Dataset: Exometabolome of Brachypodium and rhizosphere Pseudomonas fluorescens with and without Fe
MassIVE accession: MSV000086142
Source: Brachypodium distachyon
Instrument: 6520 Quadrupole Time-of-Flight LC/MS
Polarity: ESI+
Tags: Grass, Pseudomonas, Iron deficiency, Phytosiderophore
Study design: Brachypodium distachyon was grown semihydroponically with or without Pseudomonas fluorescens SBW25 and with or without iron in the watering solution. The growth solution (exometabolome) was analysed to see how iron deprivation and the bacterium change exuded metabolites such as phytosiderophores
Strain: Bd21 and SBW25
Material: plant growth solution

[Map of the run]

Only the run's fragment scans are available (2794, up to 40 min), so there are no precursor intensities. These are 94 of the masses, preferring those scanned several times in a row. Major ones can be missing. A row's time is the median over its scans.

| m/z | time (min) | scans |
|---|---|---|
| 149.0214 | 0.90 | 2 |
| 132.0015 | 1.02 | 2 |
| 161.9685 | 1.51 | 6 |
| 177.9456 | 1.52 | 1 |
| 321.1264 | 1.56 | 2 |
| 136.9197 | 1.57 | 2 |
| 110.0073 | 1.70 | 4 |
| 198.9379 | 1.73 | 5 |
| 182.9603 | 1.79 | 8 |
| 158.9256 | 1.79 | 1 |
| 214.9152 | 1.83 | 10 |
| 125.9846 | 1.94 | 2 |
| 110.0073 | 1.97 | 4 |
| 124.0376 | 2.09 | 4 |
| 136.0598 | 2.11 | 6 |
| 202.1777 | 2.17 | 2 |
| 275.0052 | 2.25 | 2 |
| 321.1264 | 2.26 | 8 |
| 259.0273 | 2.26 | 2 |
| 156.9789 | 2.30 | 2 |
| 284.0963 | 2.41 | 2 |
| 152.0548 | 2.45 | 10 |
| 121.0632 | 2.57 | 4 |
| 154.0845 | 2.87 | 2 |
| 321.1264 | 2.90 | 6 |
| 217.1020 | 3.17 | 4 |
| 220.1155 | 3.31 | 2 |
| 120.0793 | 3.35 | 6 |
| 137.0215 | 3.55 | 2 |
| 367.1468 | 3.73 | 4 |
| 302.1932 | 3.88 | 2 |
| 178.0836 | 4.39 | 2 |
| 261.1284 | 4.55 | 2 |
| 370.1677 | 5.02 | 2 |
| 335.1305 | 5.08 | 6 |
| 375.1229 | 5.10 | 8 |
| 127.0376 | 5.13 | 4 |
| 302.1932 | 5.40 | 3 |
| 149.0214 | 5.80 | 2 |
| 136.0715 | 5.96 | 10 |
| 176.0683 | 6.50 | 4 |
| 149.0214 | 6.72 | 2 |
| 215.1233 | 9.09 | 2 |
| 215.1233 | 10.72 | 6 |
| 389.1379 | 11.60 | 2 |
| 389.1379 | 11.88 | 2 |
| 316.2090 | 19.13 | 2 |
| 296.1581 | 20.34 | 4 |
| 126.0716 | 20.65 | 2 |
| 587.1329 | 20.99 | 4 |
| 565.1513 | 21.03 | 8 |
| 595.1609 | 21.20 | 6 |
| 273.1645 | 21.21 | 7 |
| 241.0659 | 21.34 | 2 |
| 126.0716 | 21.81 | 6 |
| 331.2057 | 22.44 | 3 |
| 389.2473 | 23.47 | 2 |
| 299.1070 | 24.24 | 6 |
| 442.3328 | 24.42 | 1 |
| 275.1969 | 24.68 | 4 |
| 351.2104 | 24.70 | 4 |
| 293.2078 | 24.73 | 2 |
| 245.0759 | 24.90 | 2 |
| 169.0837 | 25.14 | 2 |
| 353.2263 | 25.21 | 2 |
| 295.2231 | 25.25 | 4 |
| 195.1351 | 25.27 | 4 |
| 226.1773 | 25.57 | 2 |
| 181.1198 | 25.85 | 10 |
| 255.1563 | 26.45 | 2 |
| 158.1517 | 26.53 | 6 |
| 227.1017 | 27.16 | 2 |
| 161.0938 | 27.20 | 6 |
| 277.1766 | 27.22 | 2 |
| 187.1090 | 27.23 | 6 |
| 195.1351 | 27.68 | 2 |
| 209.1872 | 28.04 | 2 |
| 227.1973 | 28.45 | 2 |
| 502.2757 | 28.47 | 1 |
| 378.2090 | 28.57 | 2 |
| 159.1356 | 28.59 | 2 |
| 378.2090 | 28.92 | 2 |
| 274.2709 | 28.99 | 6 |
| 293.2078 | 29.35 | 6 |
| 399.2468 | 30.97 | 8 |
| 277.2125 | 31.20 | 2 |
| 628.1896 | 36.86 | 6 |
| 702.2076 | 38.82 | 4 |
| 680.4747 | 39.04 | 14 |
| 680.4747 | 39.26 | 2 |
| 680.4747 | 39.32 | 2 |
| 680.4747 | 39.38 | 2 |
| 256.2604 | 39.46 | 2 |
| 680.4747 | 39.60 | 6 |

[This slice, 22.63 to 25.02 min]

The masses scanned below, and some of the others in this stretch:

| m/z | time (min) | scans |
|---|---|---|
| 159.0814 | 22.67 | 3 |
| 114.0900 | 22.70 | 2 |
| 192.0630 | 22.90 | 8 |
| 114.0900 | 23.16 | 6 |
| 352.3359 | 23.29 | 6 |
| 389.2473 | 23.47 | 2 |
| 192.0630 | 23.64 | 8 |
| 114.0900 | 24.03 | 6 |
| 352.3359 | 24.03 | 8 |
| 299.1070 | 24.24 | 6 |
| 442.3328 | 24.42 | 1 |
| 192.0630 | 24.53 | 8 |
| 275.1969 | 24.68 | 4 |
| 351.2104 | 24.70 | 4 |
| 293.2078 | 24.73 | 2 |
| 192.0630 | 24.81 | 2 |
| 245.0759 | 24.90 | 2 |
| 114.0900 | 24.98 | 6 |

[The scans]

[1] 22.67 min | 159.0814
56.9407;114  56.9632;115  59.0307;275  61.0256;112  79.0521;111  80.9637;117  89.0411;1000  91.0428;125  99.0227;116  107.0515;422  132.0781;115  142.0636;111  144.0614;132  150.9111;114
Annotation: Not annotated.

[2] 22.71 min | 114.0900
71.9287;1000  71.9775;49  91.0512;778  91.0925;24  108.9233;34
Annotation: Best ion formula, uncertain: C6H12NO+. This scan alone may not settle the call. Some main peaks are unassigned, so the spectrum may be mixed.

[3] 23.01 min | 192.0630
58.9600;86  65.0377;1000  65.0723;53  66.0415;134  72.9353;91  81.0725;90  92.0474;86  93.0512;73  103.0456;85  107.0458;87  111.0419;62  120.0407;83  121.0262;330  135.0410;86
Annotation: Best ion formula, uncertain: C10H10NO3+. This scan alone may not settle the call.
Assigned peaks: 65.0377: C5H5+ (C5H5NO3 lost)

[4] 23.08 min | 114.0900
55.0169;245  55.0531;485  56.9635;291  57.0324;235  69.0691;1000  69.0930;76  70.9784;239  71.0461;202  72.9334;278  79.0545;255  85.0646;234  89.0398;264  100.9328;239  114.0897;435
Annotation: The ion is C6H12NO+.
Assigned peaks: 55.0169: C3H3O+ (C3H9N lost); 55.0531: C4H7+ (C2H5NO lost); 57.0324: C3H5O+ (C3H7N lost); 69.0691: C5H9+ (CH3NO lost); 79.0545: C6H7+ (H2O + NH3 lost); 85.0646: C5H9O+ (CH3N lost); 114.0897: C6H12NO+ (precursor)

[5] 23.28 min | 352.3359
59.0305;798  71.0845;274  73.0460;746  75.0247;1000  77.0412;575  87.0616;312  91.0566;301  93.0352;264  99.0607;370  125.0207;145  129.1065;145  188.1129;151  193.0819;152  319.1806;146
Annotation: Low-mass fragments fit 71.0845 C5H11+.

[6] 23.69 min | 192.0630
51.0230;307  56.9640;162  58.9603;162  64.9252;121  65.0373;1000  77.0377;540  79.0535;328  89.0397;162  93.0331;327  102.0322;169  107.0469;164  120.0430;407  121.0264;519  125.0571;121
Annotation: Ion C10H10NO3+, likely [M+H]+ of C10H9NO3; structure open. This scan alone may not settle the call.
Assigned peaks: 51.0230: C4H3+ (C6H7NO3 lost); 65.0373: C5H5+ (C5H5NO3 lost); 77.0377: C6H5+ (C4H5NO3 lost); 79.0535: C6H7+ (C4H3NO3 lost); 93.0331: C6H5O+ (C4H5NO2 lost); 102.0322: C7H4N+ (C3H6O3 lost); 120.0430: C7H6NO+ (C3H4O2 lost); 121.0264: C7H5O2+ (C3H5NO lost)

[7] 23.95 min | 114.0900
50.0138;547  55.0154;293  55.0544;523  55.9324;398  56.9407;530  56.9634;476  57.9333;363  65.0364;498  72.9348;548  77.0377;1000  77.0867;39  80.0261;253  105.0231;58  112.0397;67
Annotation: The ion is C6H12NO+. This scan alone may not settle the call. Some main peaks are unassigned, so the spectrum may be mixed.

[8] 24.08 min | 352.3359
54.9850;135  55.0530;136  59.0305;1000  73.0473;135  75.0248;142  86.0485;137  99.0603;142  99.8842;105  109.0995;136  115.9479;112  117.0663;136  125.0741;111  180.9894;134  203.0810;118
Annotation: Low-mass fragments fit 109.0995 C8H13+, 55.0530 C4H7+.

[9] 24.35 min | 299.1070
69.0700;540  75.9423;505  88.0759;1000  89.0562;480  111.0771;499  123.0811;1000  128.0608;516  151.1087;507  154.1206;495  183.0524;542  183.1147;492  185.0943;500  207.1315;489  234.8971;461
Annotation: Best ion formula, uncertain: C12H20NaO7+. This scan alone may not settle the call. Some main peaks are unassigned, so the spectrum may be mixed.

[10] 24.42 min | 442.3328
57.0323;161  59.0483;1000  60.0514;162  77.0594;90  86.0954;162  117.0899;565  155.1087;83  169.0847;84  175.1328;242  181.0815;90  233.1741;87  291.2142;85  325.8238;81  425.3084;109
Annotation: Likely PPG (7), CC(O)COC(C)COC(C)COC(C)COC(C)COC(C)COC(C)CO (C21H44O8, [M+NH4]+).
Ranked candidates for C21H44O8 [M+NH4]+: PPG (7), CC(O)COC(C)COC(C)COC(C)COC(C)COC(C)COC(C)CO (0.80); CC(O)COCC(C)OCC(C)OCC(C)OCC(C)OCC(C)OCC(C)O (0.03); other (0.17)
Assigned peaks: 57.0323: C3H5O+; 59.0483: C3H7O+; 77.0594: C3H9O2+; 117.0899: C6H13O2+; 169.0847: C9H13O3+; 233.1741: C12H25O4+; 425.3084: C21H45O8+ (NH3 lost)

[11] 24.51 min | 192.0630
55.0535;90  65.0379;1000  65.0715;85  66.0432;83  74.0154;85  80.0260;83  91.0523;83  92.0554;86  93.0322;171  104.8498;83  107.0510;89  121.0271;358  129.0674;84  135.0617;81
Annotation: Best ion formula, uncertain: C10H10NO3+. This scan alone may not settle the call.
Assigned peaks: 55.0535: C4H7+ (C6H3NO3 lost); 65.0379: C5H5+ (C5H5NO3 lost); 93.0322: C6H5O+ (C4H5NO2 lost); 121.0271: C7H5O2+ (C3H5NO lost)

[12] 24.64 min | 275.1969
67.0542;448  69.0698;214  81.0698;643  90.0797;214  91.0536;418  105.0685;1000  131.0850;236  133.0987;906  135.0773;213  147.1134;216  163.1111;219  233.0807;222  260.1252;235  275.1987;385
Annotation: Best ion formula, uncertain: C18H27O2+.
Assigned peaks: 67.0542: C5H7+; 69.0698: C5H9+; 81.0698: C6H9+ (C12H18O2 lost); 91.0536: C7H7+ (C11H20O2 lost); 105.0685: C8H9+ (C10H18O2 lost); 131.0850: C10H11+ (C8H16O2 lost); 163.1111: C11H15O+ (C7H12O lost); 275.1987: C18H27O2+ (precursor)

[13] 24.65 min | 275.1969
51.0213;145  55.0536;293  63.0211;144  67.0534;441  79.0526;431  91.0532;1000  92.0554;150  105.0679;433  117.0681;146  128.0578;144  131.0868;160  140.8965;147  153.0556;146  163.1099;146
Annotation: Best ion formula, uncertain: C18H27O2+.
Ranked candidates for C18H26O2 [M+H]+: Nandrolone, CC12CCC3C4CCC(=O)C=C4CCC3C1CCC2O (0.22); other (0.78)
Assigned peaks: 55.0536: C4H7+; 67.0534: C5H7+; 79.0526: C6H7+ (C12H20O2 lost); 91.0532: C7H7+ (C11H20O2 lost); 105.0679: C8H9+ (C10H18O2 lost); 117.0681: C9H9+ (C9H18O2 lost); 163.1099: C11H15O+ (C7H12O lost)

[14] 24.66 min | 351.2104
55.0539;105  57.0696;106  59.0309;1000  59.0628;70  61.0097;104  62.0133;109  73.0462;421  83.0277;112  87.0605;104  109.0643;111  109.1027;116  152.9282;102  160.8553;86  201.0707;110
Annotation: Low-mass fragments fit 109.0643 C7H9O+, 57.0696 C4H9+, 55.0539 C4H7+.

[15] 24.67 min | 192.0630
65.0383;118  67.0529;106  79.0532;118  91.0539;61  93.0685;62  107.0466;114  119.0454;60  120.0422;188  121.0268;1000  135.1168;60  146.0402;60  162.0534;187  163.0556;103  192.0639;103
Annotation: Best ion formula, uncertain: C10H10NO3+.
Assigned peaks: 65.0383: C5H5+ (C5H5NO3 lost); 67.0529: C5H7+ (C5H3NO3 lost); 79.0532: C6H7+ (C4H3NO3 lost); 91.0539: C7H7+ (C3H3NO3 lost); 93.0685: C7H9+ (C3HNO3 lost); 121.0268: C7H5O2+ (C3H5NO lost); 162.0534: C9H8NO2+ (CH2O lost); 192.0639: C10H10NO3+ (precursor)

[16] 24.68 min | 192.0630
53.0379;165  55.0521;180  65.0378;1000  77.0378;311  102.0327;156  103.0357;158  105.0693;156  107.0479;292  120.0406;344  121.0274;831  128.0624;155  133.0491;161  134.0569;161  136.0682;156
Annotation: Ion C10H10NO3+, likely [M+H]+ of C10H9NO3; structure open. This scan alone may not settle the call.
Assigned peaks: 53.0379: C4H5+ (C6H5NO3 lost); 65.0378: C5H5+ (C5H5NO3 lost); 77.0378: C6H5+ (C4H5NO3 lost); 102.0327: C7H4N+ (C3H6O3 lost); 105.0693: C8H9+ (C2HNO3 lost); 107.0479: C7H7O+ (C3H3NO2 lost); 121.0274: C7H5O2+ (C3H5NO lost)

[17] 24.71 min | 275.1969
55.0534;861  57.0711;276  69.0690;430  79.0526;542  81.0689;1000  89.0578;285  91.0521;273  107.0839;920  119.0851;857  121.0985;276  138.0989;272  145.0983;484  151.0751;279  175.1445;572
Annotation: The ion is C18H27O2+. This scan alone may not settle the call.
Assigned peaks: 55.0534: C4H7+; 69.0690: C5H9+; 79.0526: C6H7+ (C12H20O2 lost); 81.0689: C6H9+ (C12H18O2 lost); 107.0839: C8H11+ (C10H16O2 lost); 119.0851: C9H11+ (C9H16O2 lost); 151.0751: C9H11O2+ (C9H16 lost)

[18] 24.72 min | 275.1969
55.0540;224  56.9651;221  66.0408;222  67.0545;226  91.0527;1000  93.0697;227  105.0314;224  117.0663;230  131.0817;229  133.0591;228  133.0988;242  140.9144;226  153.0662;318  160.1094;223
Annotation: Best ion formula, uncertain: C18H27O2+. Some main peaks are unassigned, so the spectrum may be mixed.

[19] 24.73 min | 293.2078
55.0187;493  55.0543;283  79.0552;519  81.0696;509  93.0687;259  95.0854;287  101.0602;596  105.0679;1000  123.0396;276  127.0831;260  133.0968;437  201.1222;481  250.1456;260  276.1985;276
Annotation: Best ion formula, uncertain: C18H29O3+. This scan alone may not settle the call. Some main peaks are unassigned, so the spectrum may be mixed.

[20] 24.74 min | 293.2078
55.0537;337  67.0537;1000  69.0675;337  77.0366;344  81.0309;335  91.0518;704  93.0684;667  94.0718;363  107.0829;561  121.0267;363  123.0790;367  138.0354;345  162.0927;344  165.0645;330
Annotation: Best ion formula, uncertain: C18H29O3+. Some main peaks are unassigned, so the spectrum may be mixed.

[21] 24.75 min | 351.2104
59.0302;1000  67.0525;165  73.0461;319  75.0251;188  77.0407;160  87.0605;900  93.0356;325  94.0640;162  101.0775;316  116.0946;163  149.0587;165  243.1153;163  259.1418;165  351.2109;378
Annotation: Low-mass fragments fit 94.0640 C6H8N+.

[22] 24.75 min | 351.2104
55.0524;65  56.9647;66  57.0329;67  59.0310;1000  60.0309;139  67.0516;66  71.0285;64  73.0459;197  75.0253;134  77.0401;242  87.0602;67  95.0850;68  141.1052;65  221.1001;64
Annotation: Low-mass fragments fit 95.0850 C7H11+, 57.0329 C3H5O+.

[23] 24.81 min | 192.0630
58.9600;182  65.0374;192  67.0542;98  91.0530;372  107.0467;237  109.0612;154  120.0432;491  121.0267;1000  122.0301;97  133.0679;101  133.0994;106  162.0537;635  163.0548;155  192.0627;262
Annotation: Best ion formula, uncertain: C10H10NO3+. This scan alone may not settle the call.
Assigned peaks: 65.0374: C5H5+ (C5H5NO3 lost); 67.0542: C5H7+ (C5H3NO3 lost); 91.0530: C7H7+ (C3H3NO3 lost); 120.0432: C7H6NO+ (C3H4O2 lost); 121.0267: C7H5O2+ (C3H5NO lost); 162.0537: C9H8NO2+ (CH2O lost); 192.0627: C10H10NO3+ (precursor)

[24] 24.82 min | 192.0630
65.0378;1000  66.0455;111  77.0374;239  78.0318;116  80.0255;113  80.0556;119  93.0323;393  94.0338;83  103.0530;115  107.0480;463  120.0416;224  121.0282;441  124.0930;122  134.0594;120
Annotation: Ion C10H10NO3+, likely [M+H]+ of C10H9NO3; structure open. This scan alone may not settle the call.
Assigned peaks: 65.0378: C5H5+ (C5H5NO3 lost); 77.0374: C6H5+ (C4H5NO3 lost); 80.0255: C5H4O+•; 93.0323: C6H5O+ (C4H5NO2 lost); 103.0530: C8H7+ (C2H3NO3 lost); 107.0480: C7H7O+ (C3H3NO2 lost); 121.0282: C7H5O2+ (C3H5NO lost); 134.0594: C8H8NO+ (C2H2O2 lost)

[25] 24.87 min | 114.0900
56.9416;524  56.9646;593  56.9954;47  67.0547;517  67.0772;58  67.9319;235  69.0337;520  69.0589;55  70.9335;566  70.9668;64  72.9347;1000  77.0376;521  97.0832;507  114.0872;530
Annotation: Low-mass fragments fit 69.0337 C4H5O+, 67.0547 C5H7+.

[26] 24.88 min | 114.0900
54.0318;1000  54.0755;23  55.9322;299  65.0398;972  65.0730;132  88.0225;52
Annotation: Best ion formula, uncertain: C6H12NO+. This scan alone may not settle the call. Some main peaks are unassigned, so the spectrum may be mixed.

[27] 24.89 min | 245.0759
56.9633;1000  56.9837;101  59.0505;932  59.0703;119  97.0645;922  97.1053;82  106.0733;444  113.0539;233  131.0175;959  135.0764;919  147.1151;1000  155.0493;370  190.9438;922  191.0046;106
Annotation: Best ion formula, uncertain: C12H14NaO4+. This scan alone may not settle the call. Some main peaks are unassigned, so the spectrum may be mixed.

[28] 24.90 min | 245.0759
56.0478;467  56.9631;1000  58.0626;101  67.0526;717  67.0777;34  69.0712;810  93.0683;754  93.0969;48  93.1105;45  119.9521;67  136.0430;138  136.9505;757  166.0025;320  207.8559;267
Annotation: Best ion formula, uncertain: C12H14NaO4+. This scan alone may not settle the call.

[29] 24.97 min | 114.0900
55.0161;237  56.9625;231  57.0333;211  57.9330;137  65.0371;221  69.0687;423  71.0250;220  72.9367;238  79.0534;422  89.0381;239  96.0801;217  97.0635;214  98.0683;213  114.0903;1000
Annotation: Ion C6H12NO+, likely [M+H]+ of C6H11NO; structure open.
Assigned peaks: 57.0333: C3H5O+ (C3H7N lost); 65.0371: C5H5+; 69.0687: C5H9+ (CH3NO lost); 79.0534: C6H7+ (H2O + NH3 lost); 96.0801: C6H10N+ (H2O lost); 97.0635: C6H9O+ (NH3 lost); 114.0903: C6H12NO+ (precursor)

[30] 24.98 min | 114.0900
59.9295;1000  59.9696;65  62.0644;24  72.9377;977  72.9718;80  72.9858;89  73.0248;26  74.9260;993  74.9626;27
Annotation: Best ion formula, uncertain: C6H12NO+. This scan alone may not settle the call. Some main peaks are unassigned, so the spectrum may be mixed.

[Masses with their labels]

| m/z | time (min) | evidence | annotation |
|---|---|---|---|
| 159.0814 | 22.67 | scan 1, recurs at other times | not assigned (perhaps background, or a peak's tail) |
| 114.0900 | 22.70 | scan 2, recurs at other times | tentatively C6H12NO+ (the spectrum may be mixed) (perhaps background, or a peak's tail) |
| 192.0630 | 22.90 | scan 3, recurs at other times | tentatively C10H10NO3+ (perhaps background, or a peak's tail) |
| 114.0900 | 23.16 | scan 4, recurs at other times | C6H12NO+ (perhaps background, or a peak's tail) |
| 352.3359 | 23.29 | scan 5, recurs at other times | not assigned (perhaps background, or a peak's tail) |
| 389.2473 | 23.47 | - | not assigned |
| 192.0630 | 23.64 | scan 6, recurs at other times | probably C10H9NO3 [M+H]+ (perhaps background, or a peak's tail) |
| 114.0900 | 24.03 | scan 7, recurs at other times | probably C6H12NO+ (the spectrum may be mixed) (perhaps background, or a peak's tail) |
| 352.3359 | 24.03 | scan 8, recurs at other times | not assigned (perhaps background, or a peak's tail) |
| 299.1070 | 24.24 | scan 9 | tentatively C12H20NaO7+ (the spectrum may be mixed) |
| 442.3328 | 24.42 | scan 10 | likely PPG (7), C21H44O8 [M+NH4]+, usually a lab contaminant |
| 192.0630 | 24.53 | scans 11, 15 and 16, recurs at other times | probably C10H9NO3 [M+H]+ (perhaps background, or a peak's tail) |
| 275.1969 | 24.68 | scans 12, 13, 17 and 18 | tentatively C18H27O2+ |
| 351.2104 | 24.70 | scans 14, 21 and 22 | not assigned |
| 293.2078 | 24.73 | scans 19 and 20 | tentatively C18H29O3+ (the spectrum may be mixed) |
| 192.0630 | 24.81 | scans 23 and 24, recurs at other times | probably C10H9NO3 [M+H]+ (perhaps background, or a peak's tail) |
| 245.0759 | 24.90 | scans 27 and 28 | tentatively C12H14NaO4+ (the spectrum may be mixed) |
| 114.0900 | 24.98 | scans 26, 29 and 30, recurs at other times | probably C6H11NO [M+H]+ (perhaps background, or a peak's tail) |